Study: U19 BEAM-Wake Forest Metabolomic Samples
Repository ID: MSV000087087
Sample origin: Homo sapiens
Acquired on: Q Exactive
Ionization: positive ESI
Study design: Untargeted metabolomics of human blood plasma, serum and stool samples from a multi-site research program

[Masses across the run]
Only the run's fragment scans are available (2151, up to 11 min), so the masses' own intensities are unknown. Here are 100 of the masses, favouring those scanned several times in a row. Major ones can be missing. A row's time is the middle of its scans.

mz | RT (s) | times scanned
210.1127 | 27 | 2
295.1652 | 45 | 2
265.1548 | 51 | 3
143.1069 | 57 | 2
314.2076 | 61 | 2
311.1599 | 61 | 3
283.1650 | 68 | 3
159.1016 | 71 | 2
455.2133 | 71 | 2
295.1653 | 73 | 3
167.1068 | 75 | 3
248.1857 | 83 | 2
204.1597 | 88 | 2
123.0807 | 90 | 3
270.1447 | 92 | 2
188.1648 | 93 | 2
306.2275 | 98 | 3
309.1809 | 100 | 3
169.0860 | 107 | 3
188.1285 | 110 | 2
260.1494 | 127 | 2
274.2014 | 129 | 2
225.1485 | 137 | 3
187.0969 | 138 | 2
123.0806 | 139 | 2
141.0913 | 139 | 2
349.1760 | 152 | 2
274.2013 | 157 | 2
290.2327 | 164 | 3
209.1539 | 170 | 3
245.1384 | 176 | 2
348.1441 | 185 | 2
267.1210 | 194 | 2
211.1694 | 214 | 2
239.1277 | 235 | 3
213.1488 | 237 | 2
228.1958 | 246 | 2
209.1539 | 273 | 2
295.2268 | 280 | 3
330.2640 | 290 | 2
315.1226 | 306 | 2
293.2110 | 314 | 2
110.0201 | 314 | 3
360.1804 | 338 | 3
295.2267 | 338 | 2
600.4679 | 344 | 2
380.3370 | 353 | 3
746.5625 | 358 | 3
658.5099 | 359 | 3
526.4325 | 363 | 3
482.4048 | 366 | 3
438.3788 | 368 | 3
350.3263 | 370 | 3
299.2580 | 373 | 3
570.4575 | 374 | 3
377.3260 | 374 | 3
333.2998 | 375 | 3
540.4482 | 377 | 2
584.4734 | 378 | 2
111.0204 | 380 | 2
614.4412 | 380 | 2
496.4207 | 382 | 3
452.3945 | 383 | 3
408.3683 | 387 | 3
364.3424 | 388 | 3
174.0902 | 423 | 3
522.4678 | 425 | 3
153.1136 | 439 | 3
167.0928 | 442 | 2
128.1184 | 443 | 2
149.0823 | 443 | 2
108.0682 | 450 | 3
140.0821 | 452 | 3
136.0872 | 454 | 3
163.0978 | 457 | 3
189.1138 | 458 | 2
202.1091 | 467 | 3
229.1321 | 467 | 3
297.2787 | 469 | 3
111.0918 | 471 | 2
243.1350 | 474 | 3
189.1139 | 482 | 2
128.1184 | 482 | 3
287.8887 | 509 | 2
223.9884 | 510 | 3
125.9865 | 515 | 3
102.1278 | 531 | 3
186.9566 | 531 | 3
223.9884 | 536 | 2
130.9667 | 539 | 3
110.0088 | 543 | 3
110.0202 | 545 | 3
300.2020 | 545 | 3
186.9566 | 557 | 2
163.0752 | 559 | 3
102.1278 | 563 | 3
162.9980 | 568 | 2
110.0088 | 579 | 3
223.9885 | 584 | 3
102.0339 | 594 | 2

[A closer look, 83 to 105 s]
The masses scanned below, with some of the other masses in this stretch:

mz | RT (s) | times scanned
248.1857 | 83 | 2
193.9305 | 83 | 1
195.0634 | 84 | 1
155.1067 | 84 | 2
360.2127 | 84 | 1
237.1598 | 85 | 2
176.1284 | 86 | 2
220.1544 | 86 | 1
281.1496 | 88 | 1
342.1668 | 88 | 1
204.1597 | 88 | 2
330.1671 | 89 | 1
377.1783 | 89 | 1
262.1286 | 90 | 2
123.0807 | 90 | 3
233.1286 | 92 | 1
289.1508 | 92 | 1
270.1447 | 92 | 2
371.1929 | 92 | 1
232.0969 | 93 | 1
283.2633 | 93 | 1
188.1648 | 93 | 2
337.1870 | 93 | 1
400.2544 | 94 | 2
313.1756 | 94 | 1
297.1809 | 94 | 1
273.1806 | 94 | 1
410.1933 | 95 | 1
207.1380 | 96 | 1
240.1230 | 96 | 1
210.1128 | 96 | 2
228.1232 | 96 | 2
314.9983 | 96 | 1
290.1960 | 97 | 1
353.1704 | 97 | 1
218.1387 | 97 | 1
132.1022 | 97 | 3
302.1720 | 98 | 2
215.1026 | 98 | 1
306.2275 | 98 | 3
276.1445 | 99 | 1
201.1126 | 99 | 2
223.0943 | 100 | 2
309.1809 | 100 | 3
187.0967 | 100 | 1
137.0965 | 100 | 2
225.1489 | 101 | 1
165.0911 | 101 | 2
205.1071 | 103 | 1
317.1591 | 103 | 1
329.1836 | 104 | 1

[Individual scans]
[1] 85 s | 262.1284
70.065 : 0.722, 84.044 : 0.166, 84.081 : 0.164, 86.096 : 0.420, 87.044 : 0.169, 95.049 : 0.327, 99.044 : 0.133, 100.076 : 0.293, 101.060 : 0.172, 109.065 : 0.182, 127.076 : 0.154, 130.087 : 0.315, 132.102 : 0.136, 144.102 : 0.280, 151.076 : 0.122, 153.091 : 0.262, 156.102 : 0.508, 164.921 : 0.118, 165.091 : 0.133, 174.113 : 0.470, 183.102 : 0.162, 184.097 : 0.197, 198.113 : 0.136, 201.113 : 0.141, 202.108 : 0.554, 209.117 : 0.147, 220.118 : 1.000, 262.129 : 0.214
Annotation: Composition C11H20NO6+; not identified further. (p = 1.00).
Fragment ions: m/z 262.129 C11H20NO6+ (precursor); m/z 220.118 C9H18NO5+ (loss of C2H2O); m/z 202.108 C9H16NO4+ (loss of C2H4O2); m/z 201.113 C10H17O4+ (loss of CH3NO2); m/z 198.113 C10H16NO3+ (loss of CH2O2 + H2O); m/z 184.097 C9H14NO3+ (loss of C2H6O3); m/z 183.102 C10H15O3+ (loss of CH5NO3); m/z 174.113 C8H16NO3+ (loss of C3H4O3); m/z 165.091 C10H13O2+; m/z 156.102 C8H14NO2+; m/z 153.091 C9H13O2+; m/z 151.076 C9H11O2+; m/z 144.102 C7H14NO2+; m/z 132.102 C6H14NO2+; m/z 130.087 C6H12NO2+; m/z 127.076 C7H11O2+; m/z 109.065 C7H9O+; m/z 101.060 C5H9O2+; m/z 100.076 C5H10NO+; m/z 99.044 C5H7O2+; m/z 95.049 C6H7O+; m/z 87.044 C4H7O2+; m/z 86.096 C5H12N+; m/z 84.081 C5H10N+; m/z 84.044 C4H6NO+; m/z 70.065 C4H8N+

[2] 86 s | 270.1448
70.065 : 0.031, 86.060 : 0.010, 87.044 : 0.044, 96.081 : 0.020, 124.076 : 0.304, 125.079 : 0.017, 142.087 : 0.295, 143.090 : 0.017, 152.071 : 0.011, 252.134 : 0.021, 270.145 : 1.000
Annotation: Composition C12H20N3O4+; not identified further. (p = 0.98).
Fragment ions: m/z 270.145 C12H20N3O4+ (precursor); m/z 252.134 C12H18N3O3+ (loss of H2O); m/z 142.087 C7H12NO2+; m/z 124.076 C7H10NO+; m/z 96.081 C6H10N+; m/z 87.044 C4H7O2+; m/z 70.065 C4H8N+

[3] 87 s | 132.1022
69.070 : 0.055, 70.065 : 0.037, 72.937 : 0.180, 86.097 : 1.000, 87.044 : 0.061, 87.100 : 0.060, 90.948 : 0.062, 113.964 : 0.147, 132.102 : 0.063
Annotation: Likely formula C6H13NO2 ([M+H]+, ion C6H14NO2+). (p = 0.98). Class: Carboxylic acids and derivatives.
Chance of each structure for C6H13NO2 [M+H]+: Leucine, CC(C)CC(N)C(=O)O (22%); Isoleucine, CCC(C)C(N)C(=O)O (12%); Norleucine, CCCCC(N)C(=O)O (5%); none of these (61%)
Fragment ions: m/z 132.102 C6H14NO2+ (precursor); m/z 87.044 C4H7O2+ (loss of C2H7N); m/z 86.097 C5H12N+ (loss of CH2O2); m/z 69.070 C5H9+ (loss of CH5NO2)

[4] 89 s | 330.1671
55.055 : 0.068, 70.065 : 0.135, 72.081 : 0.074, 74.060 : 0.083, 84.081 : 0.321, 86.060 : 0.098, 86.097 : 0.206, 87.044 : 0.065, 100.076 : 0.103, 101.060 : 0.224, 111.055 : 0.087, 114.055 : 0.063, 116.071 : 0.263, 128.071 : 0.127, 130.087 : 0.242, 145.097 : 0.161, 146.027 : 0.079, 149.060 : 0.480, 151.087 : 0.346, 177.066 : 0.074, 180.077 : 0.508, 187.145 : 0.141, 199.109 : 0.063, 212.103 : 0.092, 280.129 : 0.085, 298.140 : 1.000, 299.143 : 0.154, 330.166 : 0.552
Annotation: Small ions: 151.087 C8H11N2O+, 145.097 C6H13N2O2+, 130.087 C6H12NO2+, 128.071 C6H10NO2+, 116.071 C5H10NO2+, 114.055 C5H8NO2+, 111.055 C5H7N2O+, 101.060 C5H9O2+, 100.076 C5H10NO+, 87.044 C4H7O2+, 86.097 C5H12N+, 86.060 C4H8NO+, 84.081 C5H10N+, 74.060 C3H8NO+, 72.081 C4H10N+, 70.065 C4H8N+, 55.055 C4H7+. No formula scored well. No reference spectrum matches.

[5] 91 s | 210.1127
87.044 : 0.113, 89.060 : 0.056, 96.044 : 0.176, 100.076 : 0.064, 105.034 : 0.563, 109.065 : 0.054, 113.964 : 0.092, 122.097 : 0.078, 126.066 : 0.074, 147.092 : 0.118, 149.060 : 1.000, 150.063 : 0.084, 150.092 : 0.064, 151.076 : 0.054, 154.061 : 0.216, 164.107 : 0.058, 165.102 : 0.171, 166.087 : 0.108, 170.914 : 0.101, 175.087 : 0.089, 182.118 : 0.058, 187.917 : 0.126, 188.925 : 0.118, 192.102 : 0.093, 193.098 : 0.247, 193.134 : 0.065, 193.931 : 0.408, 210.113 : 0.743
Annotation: Likely formula C11H15NO3 ([M+H]+, ion C11H16NO3+). A better scan would help confirm this. (p = 0.74).
Chance of each structure for C11H15NO3 [M+H]+: N,N-bis(2-hydroxyethyl)benzamide, O=C(c1ccccc1)N(CCO)CCO (10%); none of these (90%)
Fragment ions: m/z 210.113 C11H16NO3+ (precursor); m/z 192.102 C11H14NO2+ (loss of H2O); m/z 182.118 C10H16NO2+ (loss of CO); m/z 166.087 C9H12NO2+ (loss of C2H4O); m/z 164.107 C10H14NO+ (loss of CH2O2); m/z 151.076 C9H11O2+ (loss of C2H5NO); m/z 150.092 C9H12NO+ (loss of C2H4O2); m/z 149.060 C9H9O2+ (loss of C2H7NO); m/z 122.097 C8H12N+ (loss of C3H4O3); m/z 109.065 C7H9O+; m/z 105.034 C7H5O+; m/z 100.076 C5H10NO+; m/z 96.044 C5H6NO+; m/z 87.044 C4H7O2+

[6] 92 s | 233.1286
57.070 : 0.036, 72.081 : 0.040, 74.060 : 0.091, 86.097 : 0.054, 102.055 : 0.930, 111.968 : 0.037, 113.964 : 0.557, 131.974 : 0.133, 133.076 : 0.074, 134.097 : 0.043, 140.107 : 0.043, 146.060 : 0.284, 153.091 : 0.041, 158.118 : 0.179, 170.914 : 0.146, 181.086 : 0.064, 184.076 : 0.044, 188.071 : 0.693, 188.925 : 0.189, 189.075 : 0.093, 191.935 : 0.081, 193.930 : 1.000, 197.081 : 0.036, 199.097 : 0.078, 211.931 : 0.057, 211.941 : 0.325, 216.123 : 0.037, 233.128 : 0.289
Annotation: Composition C13H17N2O2+; not identified further.

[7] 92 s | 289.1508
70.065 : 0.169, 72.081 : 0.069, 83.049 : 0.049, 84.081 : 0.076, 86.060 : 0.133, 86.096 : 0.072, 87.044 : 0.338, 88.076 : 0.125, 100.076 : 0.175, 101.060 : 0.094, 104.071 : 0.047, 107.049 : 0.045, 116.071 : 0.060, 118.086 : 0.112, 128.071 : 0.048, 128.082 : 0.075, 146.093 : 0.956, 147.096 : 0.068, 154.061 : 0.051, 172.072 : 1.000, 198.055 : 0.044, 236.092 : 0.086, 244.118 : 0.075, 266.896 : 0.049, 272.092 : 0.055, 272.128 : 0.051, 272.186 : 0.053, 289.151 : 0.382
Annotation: Ion formula probably C11H21N4O5+. (p = 0.80).
Fragment ions: m/z 289.151 C11H21N4O5+ (precursor); m/z 172.072 C6H10N3O3+; m/z 154.061 C6H8N3O2+; m/z 146.093 C5H12N3O2+; m/z 128.082 C5H10N3O+; m/z 128.071 C6H10NO2+; m/z 118.086 C5H12NO2+; m/z 116.071 C5H10NO2+; m/z 107.049 C7H7O+; m/z 104.071 C4H10NO2+; m/z 101.060 C5H9O2+; m/z 100.076 C5H10NO+; m/z 88.076 C4H10NO+; m/z 87.044 C4H7O2+; m/z 86.096 C5H12N+; m/z 86.060 C4H8NO+; m/z 84.081 C5H10N+; m/z 83.049 C5H7O+; m/z 72.081 C4H10N+; m/z 70.065 C4H8N+

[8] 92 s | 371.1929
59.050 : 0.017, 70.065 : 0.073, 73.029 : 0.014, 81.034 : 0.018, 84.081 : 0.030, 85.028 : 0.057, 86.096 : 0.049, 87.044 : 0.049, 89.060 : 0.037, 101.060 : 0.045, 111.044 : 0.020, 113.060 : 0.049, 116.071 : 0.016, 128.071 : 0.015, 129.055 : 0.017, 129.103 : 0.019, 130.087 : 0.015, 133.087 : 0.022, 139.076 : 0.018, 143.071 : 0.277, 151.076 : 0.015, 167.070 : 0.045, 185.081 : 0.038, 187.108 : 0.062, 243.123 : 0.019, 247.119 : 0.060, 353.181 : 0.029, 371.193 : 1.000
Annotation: Ion formula probably C16H27N4O6+. The call may need more than this one scan. (p = 0.57).
Fragment ions: m/z 371.193 C16H27N4O6+ (precursor); m/z 353.181 C16H25N4O5+ (loss of H2O); m/z 247.119 C11H19O6+; m/z 243.123 C12H19O5+; m/z 187.108 C8H15N2O3+; m/z 185.081 C9H13O4+; m/z 167.070 C9H11O3+; m/z 151.076 C9H11O2+; m/z 143.071 C7H11O3+; m/z 139.076 C8H11O2+; m/z 133.087 C6H13O3+; m/z 130.087 C6H12NO2+; m/z 129.103 C6H13N2O+; m/z 129.055 C6H9O3+; m/z 128.071 C6H10NO2+; m/z 116.071 C5H10NO2+; m/z 113.060 C6H9O2+; m/z 111.044 C6H7O2+; m/z 101.060 C5H9O2+; m/z 89.060 C4H9O2+; m/z 87.044 C4H7O2+; m/z 86.096 C5H12N+; m/z 85.028 C4H5O2+; m/z 84.081 C5H10N+; m/z 81.034 C5H5O+; m/z 73.029 C3H5O2+; m/z 70.065 C4H8N+; m/z 59.050 C3H7O+

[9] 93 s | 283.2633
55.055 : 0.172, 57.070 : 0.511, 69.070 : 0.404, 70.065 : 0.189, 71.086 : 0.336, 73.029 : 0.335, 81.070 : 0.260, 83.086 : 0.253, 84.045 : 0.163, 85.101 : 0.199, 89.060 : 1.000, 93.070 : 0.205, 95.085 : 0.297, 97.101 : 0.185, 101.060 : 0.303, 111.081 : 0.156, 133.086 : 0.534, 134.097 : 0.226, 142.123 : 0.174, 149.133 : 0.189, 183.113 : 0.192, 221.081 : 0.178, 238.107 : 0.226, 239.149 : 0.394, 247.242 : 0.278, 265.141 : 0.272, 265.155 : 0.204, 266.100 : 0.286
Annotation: Neutral losses: 2 H2O to 247.242. Small ions: 111.081 C7H11O+, 101.060 C5H9O2+, 97.101 C7H13+, 95.085 C7H11+, 89.060 C4H9O2+, 85.101 C6H13+, 83.086 C6H11+, 81.070 C6H9+, 73.029 C3H5O2+, 71.086 C5H11+, 70.065 C4H8N+, 69.070 C5H9+, 57.070 C4H9+, 55.055 C4H7+. No formula scored well. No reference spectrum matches.

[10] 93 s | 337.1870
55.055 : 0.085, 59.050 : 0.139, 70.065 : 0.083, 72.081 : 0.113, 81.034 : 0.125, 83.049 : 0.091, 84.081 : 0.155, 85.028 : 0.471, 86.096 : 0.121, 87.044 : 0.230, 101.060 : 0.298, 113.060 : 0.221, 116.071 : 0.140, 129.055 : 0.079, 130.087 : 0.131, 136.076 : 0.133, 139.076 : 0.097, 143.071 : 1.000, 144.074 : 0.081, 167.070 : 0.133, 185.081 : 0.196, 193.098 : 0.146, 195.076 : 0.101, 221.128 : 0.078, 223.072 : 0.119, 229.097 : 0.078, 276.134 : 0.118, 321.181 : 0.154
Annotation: Ranked ion formulas (unconfirmed): C16H25N4O4+, score 0.58. If right, neutral C16H24N4O4, [M+H]+. Under C16H25N4O4+: assigned ions: 276.134 C14H18N3O3+, 229.097 C13H13N2O2+, 223.072 C10H11N2O4+, 221.128 C12H17N2O2+, 195.076 C9H11N2O3+, 193.098 C10H13N2O2+, 185.081 C9H13O4+, 167.070 C9H11O3+, 143.071 C7H11O3+, 139.076 C8H11O2+, 136.076 C8H10NO+, 130.087 C6H12NO2+, 129.055 C6H9O3+, 116.071 C5H10NO2+, 113.060 C6H9O2+, 101.060 C5H9O2+, 87.044 C4H7O2+, 86.096 C5H12N+, 85.028 C4H5O2+, 84.081 C5H10N+, 83.049 C5H7O+, 81.034 C5H5O+, 72.081 C4H10N+, 70.065 C4H8N+, 59.050 C3H7O+, 55.055 C4H7+. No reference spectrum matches.

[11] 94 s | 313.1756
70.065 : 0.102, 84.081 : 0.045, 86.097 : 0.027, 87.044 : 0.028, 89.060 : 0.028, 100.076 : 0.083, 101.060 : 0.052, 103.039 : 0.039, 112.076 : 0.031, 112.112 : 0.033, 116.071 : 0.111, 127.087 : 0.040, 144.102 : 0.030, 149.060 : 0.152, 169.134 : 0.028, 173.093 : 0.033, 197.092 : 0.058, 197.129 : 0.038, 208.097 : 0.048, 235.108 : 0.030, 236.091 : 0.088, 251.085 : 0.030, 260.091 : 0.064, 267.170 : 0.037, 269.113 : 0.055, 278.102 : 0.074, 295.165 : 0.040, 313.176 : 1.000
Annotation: Ion formula probably C15H25N2O5+. A better scan would help confirm this. (p = 0.74).
Fragment ions: m/z 313.176 C15H25N2O5+ (precursor); m/z 295.165 C15H23N2O4+ (loss of H2O); m/z 269.113 C12H17N2O5+ (loss of C3H8); m/z 267.170 C14H23N2O3+ (loss of CH2O2); m/z 236.091 C12H14NO4+; m/z 235.108 C12H15N2O3+; m/z 208.097 C11H14NO3+; m/z 197.129 C10H17N2O2+; m/z 197.092 C9H13N2O3+; m/z 173.093 C7H13N2O3+; m/z 169.134 C9H17N2O+; m/z 149.060 C9H9O2+; m/z 144.102 C7H14NO2+; m/z 127.087 C6H11N2O+; m/z 116.071 C5H10NO2+; m/z 112.112 C7H14N+; m/z 112.076 C6H10NO+; m/z 103.039 C4H7O3+; m/z 101.060 C5H9O2+; m/z 100.076 C5H10NO+; m/z 89.060 C4H9O2+; m/z 87.044 C4H7O2+; m/z 86.097 C5H12N+; m/z 84.081 C5H10N+; m/z 70.065 C4H8N+

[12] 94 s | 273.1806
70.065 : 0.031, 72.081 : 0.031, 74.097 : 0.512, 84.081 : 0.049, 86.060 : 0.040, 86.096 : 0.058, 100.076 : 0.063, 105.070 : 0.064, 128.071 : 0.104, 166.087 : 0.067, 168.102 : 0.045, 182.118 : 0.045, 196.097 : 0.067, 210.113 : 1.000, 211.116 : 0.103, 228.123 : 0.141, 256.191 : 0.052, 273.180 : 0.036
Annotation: Ion formula probably C13H25N2O4+. (p = 0.71).
Fragment ions: m/z 273.180 C13H25N2O4+ (precursor); m/z 228.123 C11H18NO4+ (loss of C2H7N); m/z 210.113 C11H16NO3+; m/z 196.097 C10H14NO3+; m/z 182.118 C10H16NO2+ (loss of C3H9NO2); m/z 168.102 C9H14NO2+; m/z 128.071 C6H10NO2+; m/z 105.070 C8H9+; m/z 100.076 C5H10NO+; m/z 86.096 C5H12N+; m/z 86.060 C4H8NO+; m/z 84.081 C5H10N+; m/z 74.097 C4H12N+

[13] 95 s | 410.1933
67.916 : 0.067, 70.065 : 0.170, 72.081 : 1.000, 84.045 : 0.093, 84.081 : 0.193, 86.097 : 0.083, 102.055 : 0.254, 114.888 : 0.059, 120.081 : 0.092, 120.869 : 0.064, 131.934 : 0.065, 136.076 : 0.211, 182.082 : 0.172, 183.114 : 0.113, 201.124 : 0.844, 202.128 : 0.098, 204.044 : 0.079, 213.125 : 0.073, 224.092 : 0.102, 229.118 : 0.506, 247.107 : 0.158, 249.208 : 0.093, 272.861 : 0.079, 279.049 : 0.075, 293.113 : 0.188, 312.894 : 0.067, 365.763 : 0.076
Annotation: Likely formula C19H27N3O7 ([M+H]+, ion C19H28N3O7+). (p = 0.97).
Chance of each structure for C19H27N3O7 [M+H]+: Val-Glu-Tyr, CC(C)C(N)C(=O)NC(CCC(=O)O)C(=O)NC(Cc1ccc(O)cc1)C(=O)O (44%); Glu-Val-Tyr, CC(C)C(NC(=O)C(N)CCC(=O)O)C(=O)NC(Cc1ccc(O)cc1)C(=O)O (5%); none of these (51%)
Fragment ions: m/z 293.113 C14H17N2O5+; m/z 247.107 C13H15N2O3+; m/z 229.118 C10H17N2O4+; m/z 224.092 C11H14NO4+; m/z 201.124 C9H17N2O3+; m/z 183.114 C9H15N2O2+; m/z 182.082 C9H12NO3+; m/z 136.076 C8H10NO+; m/z 120.081 C8H10N+; m/z 102.055 C4H8NO2+; m/z 86.097 C5H12N+; m/z 84.081 C5H10N+; m/z 84.045 C4H6NO+; m/z 72.081 C4H10N+; m/z 70.065 C4H8N+

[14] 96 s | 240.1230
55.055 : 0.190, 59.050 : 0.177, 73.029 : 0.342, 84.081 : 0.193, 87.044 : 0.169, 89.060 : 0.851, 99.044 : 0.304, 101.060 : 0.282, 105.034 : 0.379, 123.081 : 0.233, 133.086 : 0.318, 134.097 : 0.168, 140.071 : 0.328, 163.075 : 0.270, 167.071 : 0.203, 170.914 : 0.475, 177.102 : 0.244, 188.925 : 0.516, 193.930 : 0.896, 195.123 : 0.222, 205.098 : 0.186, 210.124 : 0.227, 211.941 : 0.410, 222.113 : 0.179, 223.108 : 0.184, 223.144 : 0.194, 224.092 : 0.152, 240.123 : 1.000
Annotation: Composition C12H18NO4+; not identified further. (p = 0.99).
Fragment ions: m/z 240.123 C12H18NO4+ (precursor); m/z 224.092 C11H14NO4+ (loss of CH4); m/z 222.113 C12H16NO3+ (loss of H2O); m/z 167.071 C9H11O3+ (loss of C3H7NO); m/z 163.075 C10H11O2+ (loss of C2H7NO2); m/z 140.071 C7H10NO2+; m/z 134.097 C9H12N+; m/z 133.086 C6H13O3+; m/z 123.081 C8H11O+; m/z 105.034 C7H5O+; m/z 101.060 C5H9O2+; m/z 99.044 C5H7O2+; m/z 89.060 C4H9O2+; m/z 87.044 C4H7O2+; m/z 84.081 C5H10N+; m/z 73.029 C3H5O2+; m/z 59.050 C3H7O+; m/z 55.055 C4H7+

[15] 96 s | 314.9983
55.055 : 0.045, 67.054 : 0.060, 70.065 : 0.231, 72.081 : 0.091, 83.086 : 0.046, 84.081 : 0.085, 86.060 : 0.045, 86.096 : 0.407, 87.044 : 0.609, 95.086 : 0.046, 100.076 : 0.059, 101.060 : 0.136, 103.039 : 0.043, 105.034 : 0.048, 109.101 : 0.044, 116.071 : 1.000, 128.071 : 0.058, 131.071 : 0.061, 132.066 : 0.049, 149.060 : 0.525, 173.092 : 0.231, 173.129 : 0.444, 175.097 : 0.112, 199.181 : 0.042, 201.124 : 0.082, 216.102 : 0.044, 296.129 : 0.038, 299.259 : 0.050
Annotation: Small ions: 101.060 C5H9O2+, 100.076 C5H10NO+, 87.044 C4H7O2+, 86.096 C5H12N+, 84.081 C5H10N+, 72.081 C4H10N+, 70.065 C4H8N+, 67.054 C5H7+. No formula scored well. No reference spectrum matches.

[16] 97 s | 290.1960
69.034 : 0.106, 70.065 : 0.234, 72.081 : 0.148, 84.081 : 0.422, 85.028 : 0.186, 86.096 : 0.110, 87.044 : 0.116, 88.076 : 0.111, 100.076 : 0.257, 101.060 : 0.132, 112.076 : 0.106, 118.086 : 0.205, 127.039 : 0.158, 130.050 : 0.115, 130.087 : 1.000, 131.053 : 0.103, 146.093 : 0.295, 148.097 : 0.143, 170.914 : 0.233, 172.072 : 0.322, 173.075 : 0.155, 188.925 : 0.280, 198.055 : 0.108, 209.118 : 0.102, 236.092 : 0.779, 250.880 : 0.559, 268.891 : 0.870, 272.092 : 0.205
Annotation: Likely formula C14H27NO5 ([M+H]+, ion C14H28NO5+).

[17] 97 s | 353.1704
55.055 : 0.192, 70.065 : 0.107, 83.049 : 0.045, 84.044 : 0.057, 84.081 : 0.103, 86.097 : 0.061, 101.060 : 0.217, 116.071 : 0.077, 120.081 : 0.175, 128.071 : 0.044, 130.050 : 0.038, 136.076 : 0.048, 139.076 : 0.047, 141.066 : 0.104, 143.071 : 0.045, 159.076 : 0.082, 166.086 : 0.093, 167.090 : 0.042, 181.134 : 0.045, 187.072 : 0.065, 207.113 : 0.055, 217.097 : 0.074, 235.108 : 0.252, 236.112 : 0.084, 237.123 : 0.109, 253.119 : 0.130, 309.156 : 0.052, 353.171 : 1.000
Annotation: Neutral losses: C6H10O4 to 207.113. Ranked ion formulas (unconfirmed): C17H25N2O6+, score 0.64. If right, neutral C17H24N2O6, [M+H]+. Under C17H25N2O6+: assigned product ions: 253.119 C12H17N2O4+, 237.123 C12H17N2O3+, 235.108 C12H15N2O3+, 217.097 C12H13N2O2+, 207.113 C11H15N2O2+, 187.072 C7H11N2O4+, 181.134 C10H17N2O+, 166.086 C9H12NO2+, 159.076 C6H11N2O3+, 143.071 C7H11O3+, 141.066 C6H9N2O2+, 139.076 C8H11O2+, 136.076 C8H10NO+, 130.050 C5H8NO3+, 128.071 C6H10NO2+, 120.081 C8H10N+, 116.071 C5H10NO2+, 101.060 C5H9O2+, 86.097 C5H12N+, 84.081 C5H10N+, 84.044 C4H6NO+, 83.049 C5H7O+, 70.065 C4H8N+, 55.055 C4H7+. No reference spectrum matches.

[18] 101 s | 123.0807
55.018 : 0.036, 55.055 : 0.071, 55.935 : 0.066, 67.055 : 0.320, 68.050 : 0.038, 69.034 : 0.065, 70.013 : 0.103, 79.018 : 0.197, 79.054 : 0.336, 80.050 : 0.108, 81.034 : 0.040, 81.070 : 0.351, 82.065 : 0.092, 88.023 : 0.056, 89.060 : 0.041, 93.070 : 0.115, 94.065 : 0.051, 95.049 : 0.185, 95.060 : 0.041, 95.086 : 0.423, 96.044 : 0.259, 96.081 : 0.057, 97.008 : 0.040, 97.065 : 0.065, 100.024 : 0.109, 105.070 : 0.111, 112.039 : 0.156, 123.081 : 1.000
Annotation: Likely formula C8H10O ([M+H]+, ion C8H11O+). (p = 0.83).
Fragment ions: m/z 123.081 C8H11O+ (precursor); m/z 105.070 C8H9+ (loss of H2O); m/z 97.065 C6H9O+ (loss of C2H2); m/z 95.086 C7H11+ (loss of CO); m/z 95.049 C6H7O+ (loss of C2H4); m/z 93.070 C7H9+ (loss of CH2O); m/z 81.070 C6H9+ (loss of C2H2O); m/z 81.034 C5H5O+ (loss of C3H6); m/z 79.054 C6H7+ (loss of C2H4O); m/z 79.018 C5H3O+ (loss of C3H8); m/z 69.034 C4H5O+ (loss of C4H6); m/z 67.055 C5H7+ (loss of C3H4O); m/z 55.055 C4H7+ (loss of C4H4O); m/z 55.018 C3H3O+ (loss of C5H8)

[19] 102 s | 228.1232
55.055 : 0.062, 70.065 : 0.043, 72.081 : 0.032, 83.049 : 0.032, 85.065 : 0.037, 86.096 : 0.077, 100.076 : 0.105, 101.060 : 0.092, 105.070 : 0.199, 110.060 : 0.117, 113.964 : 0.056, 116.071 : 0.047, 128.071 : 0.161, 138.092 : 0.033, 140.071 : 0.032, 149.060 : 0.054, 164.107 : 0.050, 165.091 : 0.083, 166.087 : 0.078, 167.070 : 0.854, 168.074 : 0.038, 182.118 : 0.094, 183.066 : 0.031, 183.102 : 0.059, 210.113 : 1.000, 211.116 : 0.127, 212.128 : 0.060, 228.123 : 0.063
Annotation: Composition C11H18NO4+; not identified further. A better scan would help confirm this. (p = 0.93).
Fragment ions: m/z 228.123 C11H18NO4+ (precursor); m/z 210.113 C11H16NO3+ (loss of H2O); m/z 183.102 C10H15O3+ (loss of CH3NO); m/z 182.118 C10H16NO2+ (loss of CH2O2); m/z 167.070 C9H11O3+ (loss of C2H7NO); m/z 166.087 C9H12NO2+ (loss of C2H6O2); m/z 165.091 C10H13O2+ (loss of CH5NO2); m/z 164.107 C10H14NO+ (loss of CH2O2 + H2O); m/z 149.060 C9H9O2+; m/z 128.071 C6H10NO2+; m/z 116.071 C5H10NO2+; m/z 110.060 C6H8NO+; m/z 105.070 C8H9+; m/z 101.060 C5H9O2+; m/z 100.076 C5H10NO+; m/z 86.096 C5H12N+; m/z 70.065 C4H8N+; m/z 55.055 C4H7+

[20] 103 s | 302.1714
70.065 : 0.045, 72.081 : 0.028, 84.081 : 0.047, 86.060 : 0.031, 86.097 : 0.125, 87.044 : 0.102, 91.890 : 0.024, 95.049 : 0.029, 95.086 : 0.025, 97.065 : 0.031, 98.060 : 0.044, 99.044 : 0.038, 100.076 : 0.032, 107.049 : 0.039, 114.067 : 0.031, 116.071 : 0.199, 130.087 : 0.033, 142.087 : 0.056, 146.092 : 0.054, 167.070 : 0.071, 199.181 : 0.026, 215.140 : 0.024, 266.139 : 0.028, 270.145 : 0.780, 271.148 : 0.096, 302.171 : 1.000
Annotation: Ion formula probably C13H24N3O5+. (p = 0.66).
Fragment ions: m/z 302.171 C13H24N3O5+ (precursor); m/z 270.145 C12H20N3O4+ (loss of CH4O); m/z 167.070 C9H11O3+; m/z 146.092 C5H12N3O2+; m/z 142.087 C7H12NO2+; m/z 130.087 C6H12NO2+; m/z 116.071 C5H10NO2+; m/z 107.049 C7H7O+; m/z 100.076 C5H10NO+; m/z 99.044 C5H7O2+; m/z 98.060 C5H8NO+; m/z 87.044 C4H7O2+; m/z 86.097 C5H12N+; m/z 84.081 C5H10N+; m/z 70.065 C4H8N+

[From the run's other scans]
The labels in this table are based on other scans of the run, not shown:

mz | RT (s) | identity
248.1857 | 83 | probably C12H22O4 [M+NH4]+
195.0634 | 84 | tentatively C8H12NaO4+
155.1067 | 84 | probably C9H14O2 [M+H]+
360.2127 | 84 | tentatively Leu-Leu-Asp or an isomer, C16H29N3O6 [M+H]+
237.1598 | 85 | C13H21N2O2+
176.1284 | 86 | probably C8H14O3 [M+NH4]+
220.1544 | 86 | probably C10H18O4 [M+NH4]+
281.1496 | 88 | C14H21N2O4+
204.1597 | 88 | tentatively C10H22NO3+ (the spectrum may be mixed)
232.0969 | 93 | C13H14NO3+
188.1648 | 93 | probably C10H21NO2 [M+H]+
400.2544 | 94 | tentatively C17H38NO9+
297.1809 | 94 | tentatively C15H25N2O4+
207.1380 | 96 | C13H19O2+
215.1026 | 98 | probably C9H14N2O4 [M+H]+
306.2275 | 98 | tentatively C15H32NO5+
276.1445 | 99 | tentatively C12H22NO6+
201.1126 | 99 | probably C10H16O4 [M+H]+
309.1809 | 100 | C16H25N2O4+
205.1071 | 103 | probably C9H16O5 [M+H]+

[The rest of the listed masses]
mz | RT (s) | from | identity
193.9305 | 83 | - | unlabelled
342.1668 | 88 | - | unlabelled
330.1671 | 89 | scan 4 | unlabelled
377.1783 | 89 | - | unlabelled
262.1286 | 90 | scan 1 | C11H20NO6+
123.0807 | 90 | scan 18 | probably C8H10O [M+H]+
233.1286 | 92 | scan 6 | probably C13H17N2O2+
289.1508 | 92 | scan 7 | tentatively C11H21N4O5+
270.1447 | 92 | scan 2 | C12H20N3O4+
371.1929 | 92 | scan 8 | tentatively C16H27N4O6+
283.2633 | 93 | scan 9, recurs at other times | unlabelled (perhaps background, or a peak's tail)
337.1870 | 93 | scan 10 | unlabelled
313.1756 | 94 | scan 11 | tentatively C15H25N2O5+
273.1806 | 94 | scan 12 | tentatively C13H25N2O4+
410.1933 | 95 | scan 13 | probably C19H27N3O7 [M+H]+
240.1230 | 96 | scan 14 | C12H18NO4+
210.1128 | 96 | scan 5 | probably C11H15NO3 [M+H]+
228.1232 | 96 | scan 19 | probably C11H18NO4+
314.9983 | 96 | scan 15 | unlabelled
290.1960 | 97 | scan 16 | probably C14H27NO5 [M+H]+
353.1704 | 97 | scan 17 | unlabelled
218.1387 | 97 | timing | probably [M+NH4]+ of the molecule that gives 201.1126 (C10H16O4)
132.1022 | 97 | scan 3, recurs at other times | probably C6H13NO2 [M+H]+ (perhaps background, or a peak's tail)
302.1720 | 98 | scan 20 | tentatively C13H24N3O5+
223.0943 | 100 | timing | probably [M+Na]+ of the molecule that gives 201.1126 (C10H16O4)
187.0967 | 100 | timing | probably [M+H-H2O]+ of the molecule that gives 205.1071 (C9H16O5)
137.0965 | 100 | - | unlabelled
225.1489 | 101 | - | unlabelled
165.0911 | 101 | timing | probably [M+H-2H2O]+ of the molecule that gives 201.1126 (C10H16O4)
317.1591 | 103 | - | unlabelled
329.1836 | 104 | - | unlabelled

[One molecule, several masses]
- At 99 s, 4 masses probably come from one molecule, C10H16O4: 201.1126 [M+H]+, 223.0943 [M+Na]+, 218.1387 [M+NH4]+ and 165.0911 [M+H-2H2O]+.
- At 103 s, 2 masses probably come from one molecule, C9H16O5: 205.1071 [M+H]+ and 187.0967 [M+H-H2O]+.